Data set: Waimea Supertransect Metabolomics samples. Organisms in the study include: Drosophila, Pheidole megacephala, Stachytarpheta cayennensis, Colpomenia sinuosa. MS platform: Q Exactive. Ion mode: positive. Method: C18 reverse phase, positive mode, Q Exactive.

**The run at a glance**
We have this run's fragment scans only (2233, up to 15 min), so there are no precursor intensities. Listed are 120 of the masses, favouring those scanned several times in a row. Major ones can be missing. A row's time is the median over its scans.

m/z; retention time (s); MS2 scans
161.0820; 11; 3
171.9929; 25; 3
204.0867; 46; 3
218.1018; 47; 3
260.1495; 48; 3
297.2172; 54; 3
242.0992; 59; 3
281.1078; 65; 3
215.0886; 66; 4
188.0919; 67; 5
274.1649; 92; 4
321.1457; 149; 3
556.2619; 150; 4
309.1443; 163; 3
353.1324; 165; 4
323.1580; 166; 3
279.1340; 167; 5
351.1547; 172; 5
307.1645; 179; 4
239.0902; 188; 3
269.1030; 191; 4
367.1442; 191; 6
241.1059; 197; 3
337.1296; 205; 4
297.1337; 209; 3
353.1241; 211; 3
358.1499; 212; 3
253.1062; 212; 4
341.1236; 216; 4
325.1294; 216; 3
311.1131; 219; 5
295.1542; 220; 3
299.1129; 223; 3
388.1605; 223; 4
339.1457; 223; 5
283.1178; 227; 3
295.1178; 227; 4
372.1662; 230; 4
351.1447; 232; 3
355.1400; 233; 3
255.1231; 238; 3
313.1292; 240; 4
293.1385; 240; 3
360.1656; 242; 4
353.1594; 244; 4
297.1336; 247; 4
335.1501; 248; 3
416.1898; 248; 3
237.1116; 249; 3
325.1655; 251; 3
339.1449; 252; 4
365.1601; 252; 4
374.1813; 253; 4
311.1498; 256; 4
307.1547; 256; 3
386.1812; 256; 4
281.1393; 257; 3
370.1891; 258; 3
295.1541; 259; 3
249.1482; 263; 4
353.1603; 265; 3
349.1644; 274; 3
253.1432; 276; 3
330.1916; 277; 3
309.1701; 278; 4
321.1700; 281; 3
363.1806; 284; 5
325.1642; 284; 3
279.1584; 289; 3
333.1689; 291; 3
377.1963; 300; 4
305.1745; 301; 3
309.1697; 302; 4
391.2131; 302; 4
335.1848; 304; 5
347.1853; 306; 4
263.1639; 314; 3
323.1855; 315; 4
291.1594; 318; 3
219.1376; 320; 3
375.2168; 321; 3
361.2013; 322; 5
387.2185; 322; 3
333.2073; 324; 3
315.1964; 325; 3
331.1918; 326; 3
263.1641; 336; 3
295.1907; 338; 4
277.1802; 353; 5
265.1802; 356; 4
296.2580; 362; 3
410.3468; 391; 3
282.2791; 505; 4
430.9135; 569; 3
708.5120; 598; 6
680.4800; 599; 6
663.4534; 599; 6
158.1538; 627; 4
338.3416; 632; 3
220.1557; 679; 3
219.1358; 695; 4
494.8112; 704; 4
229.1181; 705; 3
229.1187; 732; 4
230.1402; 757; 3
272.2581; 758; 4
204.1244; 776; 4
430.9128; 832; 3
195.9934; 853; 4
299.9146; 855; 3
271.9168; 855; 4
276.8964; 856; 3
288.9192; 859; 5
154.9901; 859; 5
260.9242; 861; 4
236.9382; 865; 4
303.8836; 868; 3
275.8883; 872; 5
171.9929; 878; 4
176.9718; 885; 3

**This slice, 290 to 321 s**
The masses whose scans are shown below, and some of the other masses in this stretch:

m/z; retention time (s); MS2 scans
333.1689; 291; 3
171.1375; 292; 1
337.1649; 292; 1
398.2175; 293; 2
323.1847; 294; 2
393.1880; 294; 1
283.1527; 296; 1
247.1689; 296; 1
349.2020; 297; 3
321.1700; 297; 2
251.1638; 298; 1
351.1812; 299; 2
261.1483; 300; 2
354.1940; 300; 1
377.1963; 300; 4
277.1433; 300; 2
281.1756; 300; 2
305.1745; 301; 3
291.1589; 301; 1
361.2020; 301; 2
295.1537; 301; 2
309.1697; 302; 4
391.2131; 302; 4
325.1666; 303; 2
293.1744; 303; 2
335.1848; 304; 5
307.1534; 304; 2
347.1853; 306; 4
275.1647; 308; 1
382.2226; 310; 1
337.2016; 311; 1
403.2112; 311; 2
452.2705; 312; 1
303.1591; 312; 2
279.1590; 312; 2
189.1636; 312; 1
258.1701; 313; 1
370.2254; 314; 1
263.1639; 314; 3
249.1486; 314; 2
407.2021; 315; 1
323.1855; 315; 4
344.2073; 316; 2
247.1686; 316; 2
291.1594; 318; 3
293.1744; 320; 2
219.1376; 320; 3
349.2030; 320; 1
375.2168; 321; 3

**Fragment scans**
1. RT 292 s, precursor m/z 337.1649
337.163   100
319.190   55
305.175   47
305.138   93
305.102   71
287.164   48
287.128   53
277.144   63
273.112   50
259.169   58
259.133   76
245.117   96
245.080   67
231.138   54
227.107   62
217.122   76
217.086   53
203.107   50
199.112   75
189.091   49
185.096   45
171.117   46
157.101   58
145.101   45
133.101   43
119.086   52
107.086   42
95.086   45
Ion C18H25O6+, likely [M+H]+ of C18H24O6; structure open. (p = 0.84).
Peak assignments: 337.163 precursor | 305.138 C17H21O5+ | 287.128 C17H19O4+ | 277.144 C16H21O4+ | 273.112 C16H17O4+ | 259.169 C17H23O2+ | 259.133 C16H19O3+ | 245.117 C15H17O3+ | 231.138 C15H19O2+ | 227.107 C15H15O2+ | 217.122 C14H17O2+ | 217.086 C13H13O3+ | 203.107 C13H15O2+ | 199.112 C14H15O+ | 189.091 C12H13O2+ | 185.096 C13H13O+ | 171.117 C13H15+ | 157.101 C12H13+ | 145.101 C11H13+ | 133.101 C10H13+ | 119.086 C9H11+ | 107.086 C8H11+ | 95.086 C7H11+

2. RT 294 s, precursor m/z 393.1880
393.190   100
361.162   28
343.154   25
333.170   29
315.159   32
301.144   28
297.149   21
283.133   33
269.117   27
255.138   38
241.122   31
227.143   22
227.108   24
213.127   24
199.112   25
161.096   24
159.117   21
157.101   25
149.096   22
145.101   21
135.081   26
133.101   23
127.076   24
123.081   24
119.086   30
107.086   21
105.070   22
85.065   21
The ion is C21H29O7+. (p = 0.91).
Peak assignments: 393.190 precursor | 343.154 C20H23O5+ | 333.170 C19H25O5+ | 315.159 C19H23O4+ | 301.144 C18H21O4+ | 297.149 C19H21O3+ | 283.133 C18H19O3+ | 255.138 C17H19O2+ | 241.122 C16H17O2+ | 227.143 C16H19O+ | 227.108 C15H15O2+ | 213.127 C15H17O+ | 199.112 C14H15O+ | 161.096 C11H13O+ | 159.117 C12H15+ | 157.101 C12H13+ | 149.096 C10H13O+ | 145.101 C11H13+ | 135.081 C9H11O+ | 133.101 C10H13+ | 127.076 C7H11O2+ | 123.081 C8H11O+ | 119.086 C9H11+ | 107.086 C8H11+ | 105.070 C8H9+ | 85.065 C5H9O+

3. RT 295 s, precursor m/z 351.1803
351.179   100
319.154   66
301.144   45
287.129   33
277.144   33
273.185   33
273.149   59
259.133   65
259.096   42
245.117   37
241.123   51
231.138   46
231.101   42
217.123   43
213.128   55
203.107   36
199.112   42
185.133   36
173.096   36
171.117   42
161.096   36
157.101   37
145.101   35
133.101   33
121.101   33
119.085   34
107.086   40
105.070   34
Ion C19H27O6+, likely [M+H]+ of C19H26O6; structure open. (p = 0.87).
Peak assignments: 351.179 precursor | 319.154 C18H23O5+ | 301.144 C18H21O4+ | 287.129 C17H19O4+ | 277.144 C16H21O4+ | 273.185 C18H25O2+ | 273.149 C17H21O3+ | 259.133 C16H19O3+ | 245.117 C15H17O3+ | 241.123 C16H17O2+ | 231.138 C15H19O2+ | 231.101 C14H15O3+ | 217.123 C14H17O2+ | 213.128 C15H17O+ | 203.107 C13H15O2+ | 199.112 C14H15O+ | 185.133 C14H17+ | 173.096 C12H13O+ | 171.117 C13H15+ | 161.096 C11H13O+ | 157.101 C12H13+ | 145.101 C11H13+ | 133.101 C10H13+ | 121.101 C9H13+ | 119.085 C9H11+ | 107.086 C8H11+ | 105.070 C8H9+

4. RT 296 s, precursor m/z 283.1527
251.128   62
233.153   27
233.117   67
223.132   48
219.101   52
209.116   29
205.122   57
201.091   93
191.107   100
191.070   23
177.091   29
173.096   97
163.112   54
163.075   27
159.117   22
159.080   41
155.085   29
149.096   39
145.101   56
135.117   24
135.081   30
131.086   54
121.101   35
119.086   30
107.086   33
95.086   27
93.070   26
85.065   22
The ion is C15H23O5+. (p = 1.00).
Peak assignments: 251.128 C14H19O4+ | 233.117 C14H17O3+ | 219.101 C13H15O3+ | 205.122 C13H17O2+ | 201.091 C13H13O2+ | 191.107 C12H15O2+ | 177.091 C11H13O2+ | 173.096 C12H13O+ | 163.112 C11H15O+ | 163.075 C10H11O2+ | 159.117 C12H15+ | 155.085 C12H11+ | 149.096 C10H13O+ | 145.101 C11H13+ | 135.117 C10H15+ | 135.081 C9H11O+ | 131.086 C10H11+ | 121.101 C9H13+ | 119.086 C9H11+ | 107.086 C8H11+ | 95.086 C7H11+ | 93.070 C7H9+ | 85.065 C5H9O+

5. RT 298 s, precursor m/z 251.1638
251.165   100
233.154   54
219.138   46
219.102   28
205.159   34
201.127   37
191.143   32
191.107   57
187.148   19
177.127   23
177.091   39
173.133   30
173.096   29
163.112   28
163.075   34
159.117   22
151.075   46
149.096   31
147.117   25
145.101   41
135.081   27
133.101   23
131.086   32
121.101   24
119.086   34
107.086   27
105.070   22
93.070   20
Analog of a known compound (CC(C(=O)O)=C1CCC2(C)CCC(=O)C(C)C2C1=O); mass difference -13.9793, +H2 -O. Ion C15H23O3+, neutral C15H22O3. The formula is firmer than the structure.
Peak assignments: 251.165 precursor | 233.154 C15H21O2+ | 219.138 C14H19O2+ | 205.159 C14H21O+ | 201.127 C14H17O+ | 191.143 C13H19O+ | 191.107 C12H15O2+ | 187.148 C14H19+ | 177.127 C12H17O+ | 177.091 C11H13O2+ | 173.133 C13H17+ | 173.096 C12H13O+ | 163.112 C11H15O+ | 159.117 C12H15+ | 151.075 C9H11O2+ | 149.096 C10H13O+ | 147.117 C11H15+ | 145.101 C11H13+ | 135.081 C9H11O+ | 133.101 C10H13+ | 131.086 C10H11+ | 121.101 C9H13+ | 119.086 C9H11+ | 107.086 C8H11+ | 105.070 C8H9+ | 93.070 C7H9+

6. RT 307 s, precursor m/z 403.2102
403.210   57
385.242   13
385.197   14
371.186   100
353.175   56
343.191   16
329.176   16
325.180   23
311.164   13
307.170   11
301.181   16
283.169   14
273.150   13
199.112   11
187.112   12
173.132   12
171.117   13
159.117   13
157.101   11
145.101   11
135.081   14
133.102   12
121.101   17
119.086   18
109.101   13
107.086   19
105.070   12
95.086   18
The ion is C23H31O6+. (p = 1.00).
Peak assignments: 403.210 precursor | 371.186 C22H27O5+ | 353.175 C22H25O4+ | 343.191 C21H27O4+ | 329.176 C20H25O4+ | 325.180 C21H25O3+ | 311.164 C20H23O3+ | 307.170 C21H23O2+ | 301.181 C19H25O3+ | 283.169 C19H23O2+ | 273.150 C17H21O3+ | 199.112 C14H15O+ | 187.112 C13H15O+ | 173.132 C13H17+ | 171.117 C13H15+ | 159.117 C12H15+ | 157.101 C12H13+ | 145.101 C11H13+ | 135.081 C9H11O+ | 133.102 C10H13+ | 121.101 C9H13+ | 119.086 C9H11+ | 109.101 C8H13+ | 107.086 C8H11+ | 105.070 C8H9+ | 95.086 C7H11+

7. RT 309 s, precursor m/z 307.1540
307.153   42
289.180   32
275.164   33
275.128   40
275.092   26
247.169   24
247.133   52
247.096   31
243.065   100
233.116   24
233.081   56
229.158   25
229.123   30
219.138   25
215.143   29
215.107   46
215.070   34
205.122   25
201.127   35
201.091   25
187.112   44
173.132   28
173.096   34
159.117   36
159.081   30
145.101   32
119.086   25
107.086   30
The ion is C17H23O5+. (p = 1.00).
Peak assignments: 307.153 precursor | 275.128 C16H19O4+ | 247.133 C15H19O3+ | 247.096 C14H15O4+ | 233.081 C13H13O4+ | 229.123 C15H17O2+ | 219.138 C14H19O2+ | 215.143 C15H19O+ | 215.107 C14H15O2+ | 205.122 C13H17O2+ | 201.127 C14H17O+ | 201.091 C13H13O2+ | 187.112 C13H15O+ | 173.132 C13H17+ | 173.096 C12H13O+ | 159.117 C12H15+ | 159.081 C11H11O+ | 145.101 C11H13+ | 119.086 C9H11+ | 107.086 C8H11+

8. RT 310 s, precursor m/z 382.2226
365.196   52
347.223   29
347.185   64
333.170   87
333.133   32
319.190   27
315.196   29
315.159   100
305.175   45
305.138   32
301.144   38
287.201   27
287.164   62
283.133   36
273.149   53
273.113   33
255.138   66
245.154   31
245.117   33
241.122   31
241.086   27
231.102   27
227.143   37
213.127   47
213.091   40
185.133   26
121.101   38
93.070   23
Ion C20H32NO6+, likely [M+NH4]+ of C20H28O6; structure open. (p = 0.95).
Peak assignments: 365.196 C20H29O6+ | 347.185 C20H27O5+ | 333.170 C19H25O5+ | 319.190 C19H27O4+ | 315.159 C19H23O4+ | 305.175 C18H25O4+ | 305.138 C17H21O5+ | 301.144 C18H21O4+ | 287.201 C19H27O2+ | 287.164 C18H23O3+ | 283.133 C18H19O3+ | 273.149 C17H21O3+ | 255.138 C17H19O2+ | 245.154 C16H21O2+ | 185.133 C14H17+ | 121.101 C9H13+ | 93.070 C7H9+

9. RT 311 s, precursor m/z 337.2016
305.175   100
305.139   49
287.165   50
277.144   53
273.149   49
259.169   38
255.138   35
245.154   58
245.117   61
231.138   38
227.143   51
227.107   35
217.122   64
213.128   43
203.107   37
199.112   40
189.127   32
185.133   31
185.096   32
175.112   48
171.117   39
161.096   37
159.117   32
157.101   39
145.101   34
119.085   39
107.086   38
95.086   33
Ion C19H29O5+, likely [M+H]+ of C19H28O5; structure open. (p = 0.83).
Peak assignments: 305.175 C18H25O4+ | 287.165 C18H23O3+ | 277.144 C16H21O4+ | 273.149 C17H21O3+ | 259.169 C17H23O2+ | 255.138 C17H19O2+ | 245.154 C16H21O2+ | 231.138 C15H19O2+ | 227.143 C16H19O+ | 217.122 C14H17O2+ | 203.107 C13H15O2+ | 189.127 C13H17O+ | 185.133 C14H17+ | 185.096 C13H13O+ | 175.112 C12H15O+ | 171.117 C13H15+ | 161.096 C11H13O+ | 159.117 C12H15+ | 157.101 C12H13+ | 145.101 C11H13+ | 119.085 C9H11+ | 107.086 C8H11+ | 95.086 C7H11+

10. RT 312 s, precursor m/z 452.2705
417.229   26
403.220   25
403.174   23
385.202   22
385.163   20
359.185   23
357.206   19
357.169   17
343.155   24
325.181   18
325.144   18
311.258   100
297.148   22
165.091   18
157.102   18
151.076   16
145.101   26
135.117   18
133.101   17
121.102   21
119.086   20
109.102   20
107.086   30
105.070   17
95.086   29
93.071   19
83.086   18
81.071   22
Fragments with one fitting formula: 157.102 C12H13+, 145.101 C11H13+, 135.117 C10H15+, 133.101 C10H13+, 121.102 C9H13+, 119.086 C9H11+, 109.102 C8H13+, 107.086 C8H11+, 105.070 C8H9+, 95.086 C7H11+, 93.071 C7H9+, 83.086 C6H11+, 81.071 C6H9+.

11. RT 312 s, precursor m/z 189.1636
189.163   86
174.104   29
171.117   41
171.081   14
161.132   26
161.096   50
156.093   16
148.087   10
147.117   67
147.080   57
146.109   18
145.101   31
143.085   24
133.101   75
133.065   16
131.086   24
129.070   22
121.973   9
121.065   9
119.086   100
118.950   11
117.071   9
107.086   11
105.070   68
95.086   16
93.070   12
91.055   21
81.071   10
The ion is C14H21+. (p = 1.00).
Peak assignments: 189.163 precursor | 161.132 C12H17+ | 147.117 C11H15+ | 146.109 C11H14+• | 145.101 C11H13+ | 133.101 C10H13+ | 131.086 C10H11+ | 119.086 C9H11+ | 117.071 C9H9+ | 107.086 C8H11+ | 105.070 C8H9+ | 95.086 C7H11+ | 93.070 C7H9+ | 91.055 C7H7+ | 81.071 C6H9+

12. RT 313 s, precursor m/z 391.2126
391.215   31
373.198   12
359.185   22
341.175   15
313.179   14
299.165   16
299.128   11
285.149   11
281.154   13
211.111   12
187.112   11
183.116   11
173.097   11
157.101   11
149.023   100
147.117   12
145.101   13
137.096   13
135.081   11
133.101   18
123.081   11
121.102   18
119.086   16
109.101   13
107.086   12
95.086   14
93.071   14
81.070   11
Ion C22H31O6+, likely [M+H]+ of C22H30O6; structure open. (p = 0.81).
Peak assignments: 391.215 precursor | 359.185 C21H27O5+ | 341.175 C21H25O4+ | 313.179 C20H25O3+ | 299.165 C19H23O3+ | 285.149 C18H21O3+ | 281.154 C19H21O2+ | 211.111 C15H15O+ | 187.112 C13H15O+ | 173.097 C12H13O+ | 157.101 C12H13+ | 149.023 C8H5O3+ | 147.117 C11H15+ | 145.101 C11H13+ | 137.096 C9H13O+ | 135.081 C9H11O+ | 133.101 C10H13+ | 123.081 C8H11O+ | 121.102 C9H13+ | 119.086 C9H11+ | 109.101 C8H13+ | 107.086 C8H11+ | 95.086 C7H11+ | 93.071 C7H9+ | 81.070 C6H9+

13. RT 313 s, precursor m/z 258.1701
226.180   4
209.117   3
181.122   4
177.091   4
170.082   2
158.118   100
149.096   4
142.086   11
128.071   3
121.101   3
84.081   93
Ion C13H24NO4+, likely [M+H]+ of C13H23NO4; structure open. (p = 0.98).
Peak assignments: 181.122 C11H17O2+ | 158.118 C8H16NO2+ | 142.086 C7H12NO2+ | 84.081 C5H10N+

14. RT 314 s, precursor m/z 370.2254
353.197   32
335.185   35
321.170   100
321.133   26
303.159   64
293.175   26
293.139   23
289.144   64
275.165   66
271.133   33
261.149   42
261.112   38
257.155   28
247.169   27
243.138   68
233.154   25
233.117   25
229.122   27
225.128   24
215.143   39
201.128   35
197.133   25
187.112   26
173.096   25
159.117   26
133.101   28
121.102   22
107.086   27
Ion C19H32NO6+, likely [M+NH4]+ of C19H28O6; structure open. (p = 0.95).
Peak assignments: 353.197 C19H29O6+ | 335.185 C19H27O5+ | 321.170 C18H25O5+ | 303.159 C18H23O4+ | 293.175 C17H25O4+ | 293.139 C16H21O5+ | 289.144 C17H21O4+ | 275.165 C17H23O3+ | 271.133 C17H19O3+ | 261.149 C16H21O3+ | 257.155 C17H21O2+ | 247.169 C16H23O2+ | 243.138 C16H19O2+ | 233.154 C15H21O2+ | 225.128 C16H17O+ | 201.128 C14H17O+ | 197.133 C15H17+ | 187.112 C13H15O+ | 173.096 C12H13O+ | 159.117 C12H15+ | 133.101 C10H13+ | 121.102 C9H13+ | 107.086 C8H11+

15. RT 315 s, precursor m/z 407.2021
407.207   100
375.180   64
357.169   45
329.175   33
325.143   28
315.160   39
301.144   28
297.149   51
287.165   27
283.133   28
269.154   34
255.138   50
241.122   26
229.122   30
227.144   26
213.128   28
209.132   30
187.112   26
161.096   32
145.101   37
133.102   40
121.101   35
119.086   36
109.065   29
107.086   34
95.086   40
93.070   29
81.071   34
Reads as calcium adduct ion (CaC14H36N2O7Na+). (p = 0.69)

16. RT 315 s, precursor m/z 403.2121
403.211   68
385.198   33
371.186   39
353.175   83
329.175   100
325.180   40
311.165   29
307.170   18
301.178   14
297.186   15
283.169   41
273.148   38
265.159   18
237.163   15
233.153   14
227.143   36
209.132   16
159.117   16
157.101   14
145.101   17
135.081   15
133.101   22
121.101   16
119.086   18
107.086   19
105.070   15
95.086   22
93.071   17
The ion is C23H31O6+. A better scan would help confirm this. (p = 0.97).
Peak assignments: 403.211 precursor | 371.186 C22H27O5+ | 353.175 C22H25O4+ | 329.175 C20H25O4+ | 325.180 C21H25O3+ | 311.165 C20H23O3+ | 307.170 C21H23O2+ | 297.186 C20H25O2+ | 283.169 C19H23O2+ | 273.148 C17H21O3+ | 265.159 C19H21O+ | 237.163 C18H21+ | 233.153 C15H21O2+ | 227.143 C16H19O+ | 209.132 C16H17+ | 159.117 C12H15+ | 157.101 C12H13+ | 145.101 C11H13+ | 135.081 C9H11O+ | 133.101 C10H13+ | 121.101 C9H13+ | 119.086 C9H11+ | 107.086 C8H11+ | 105.070 C8H9+ | 95.086 C7H11+ | 93.071 C7H9+

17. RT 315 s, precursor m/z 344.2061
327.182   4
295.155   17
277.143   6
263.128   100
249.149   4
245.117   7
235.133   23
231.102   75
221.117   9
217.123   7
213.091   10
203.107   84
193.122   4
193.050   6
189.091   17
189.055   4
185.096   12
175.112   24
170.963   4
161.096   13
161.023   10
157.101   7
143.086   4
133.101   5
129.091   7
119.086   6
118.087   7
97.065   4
Ion C17H30NO6+, likely [M+NH4]+ of C17H26O6; structure open. (p = 0.96).
Peak assignments: 295.155 C16H23O5+ | 277.143 C16H21O4+ | 263.128 C15H19O4+ | 249.149 C15H21O3+ | 245.117 C15H17O3+ | 235.133 C14H19O3+ | 231.102 C14H15O3+ | 217.123 C14H17O2+ | 213.091 C14H13O2+ | 193.122 C12H17O2+ | 189.091 C12H13O2+ | 189.055 C11H9O3+ | 185.096 C13H13O+ | 175.112 C12H15O+ | 161.096 C11H13O+ | 161.023 C9H5O3+ | 157.101 C12H13+ | 133.101 C10H13+ | 129.091 C7H13O2+ | 119.086 C9H11+ | 97.065 C6H9O+

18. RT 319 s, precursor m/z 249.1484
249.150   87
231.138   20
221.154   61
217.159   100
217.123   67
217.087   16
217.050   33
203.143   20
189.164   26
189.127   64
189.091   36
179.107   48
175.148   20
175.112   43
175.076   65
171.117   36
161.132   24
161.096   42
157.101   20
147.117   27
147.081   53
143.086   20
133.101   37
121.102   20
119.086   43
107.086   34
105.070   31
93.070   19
The ion is C15H21O3+. (p = 1.00).
Peak assignments: 249.150 precursor | 231.138 C15H19O2+ | 221.154 C14H21O2+ | 217.123 C14H17O2+ | 203.143 C14H19O+ | 189.127 C13H17O+ | 189.091 C12H13O2+ | 179.107 C11H15O2+ | 175.148 C13H19+ | 175.112 C12H15O+ | 175.076 C11H11O2+ | 171.117 C13H15+ | 161.132 C12H17+ | 161.096 C11H13O+ | 157.101 C12H13+ | 147.117 C11H15+ | 147.081 C10H11O+ | 143.086 C11H11+ | 133.101 C10H13+ | 121.102 C9H13+ | 119.086 C9H11+ | 107.086 C8H11+ | 105.070 C8H9+ | 93.070 C7H9+

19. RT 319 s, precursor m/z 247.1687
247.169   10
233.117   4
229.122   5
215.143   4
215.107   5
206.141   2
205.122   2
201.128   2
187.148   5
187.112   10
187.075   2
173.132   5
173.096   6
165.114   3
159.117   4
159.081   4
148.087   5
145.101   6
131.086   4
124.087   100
The ion is C16H23O2+.

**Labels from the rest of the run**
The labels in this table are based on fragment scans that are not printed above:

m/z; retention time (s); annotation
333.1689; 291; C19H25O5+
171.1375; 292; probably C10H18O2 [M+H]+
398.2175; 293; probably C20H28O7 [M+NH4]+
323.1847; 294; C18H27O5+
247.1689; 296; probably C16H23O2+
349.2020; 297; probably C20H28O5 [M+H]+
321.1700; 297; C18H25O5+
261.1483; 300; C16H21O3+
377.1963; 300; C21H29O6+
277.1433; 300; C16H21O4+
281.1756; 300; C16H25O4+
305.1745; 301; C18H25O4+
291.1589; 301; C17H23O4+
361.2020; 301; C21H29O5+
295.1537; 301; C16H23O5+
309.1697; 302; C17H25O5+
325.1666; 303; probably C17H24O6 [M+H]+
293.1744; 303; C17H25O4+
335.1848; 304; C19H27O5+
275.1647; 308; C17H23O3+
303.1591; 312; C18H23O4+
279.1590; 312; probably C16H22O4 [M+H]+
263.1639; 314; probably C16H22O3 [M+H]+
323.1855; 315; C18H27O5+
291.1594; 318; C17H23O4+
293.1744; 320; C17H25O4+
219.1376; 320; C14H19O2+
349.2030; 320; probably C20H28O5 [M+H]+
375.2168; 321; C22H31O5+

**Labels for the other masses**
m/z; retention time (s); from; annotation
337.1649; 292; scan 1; probably C18H24O6 [M+H]+
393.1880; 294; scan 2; C21H29O7+
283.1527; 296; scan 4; C15H23O5+
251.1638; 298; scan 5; C15H23O3+
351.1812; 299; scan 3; probably C19H26O6 [M+H]+
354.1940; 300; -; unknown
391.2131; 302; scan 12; probably C22H30O6 [M+H]+
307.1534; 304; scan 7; C17H23O5+
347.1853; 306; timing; probably [M+H-H2O]+ of the molecule that gives 382.2226 (C20H28O6)
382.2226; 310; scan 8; probably C20H28O6 [M+NH4]+
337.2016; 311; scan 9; probably C19H28O5 [M+H]+
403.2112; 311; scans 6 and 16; C23H31O6+
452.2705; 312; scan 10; unknown
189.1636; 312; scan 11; C14H21+
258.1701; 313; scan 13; probably C13H23NO4 [M+H]+
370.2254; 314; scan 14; probably C19H28O6 [M+NH4]+
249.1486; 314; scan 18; C15H21O3+
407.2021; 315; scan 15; probably a calcium adduct ion
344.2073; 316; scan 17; probably C17H26O6 [M+NH4]+
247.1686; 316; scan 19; probably C16H23O2+

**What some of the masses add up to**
- At 310 s, 2 masses probably come from one molecule, C20H28O6: 382.2226 [M+NH4]+ and 347.1853 [M+H-H2O]+.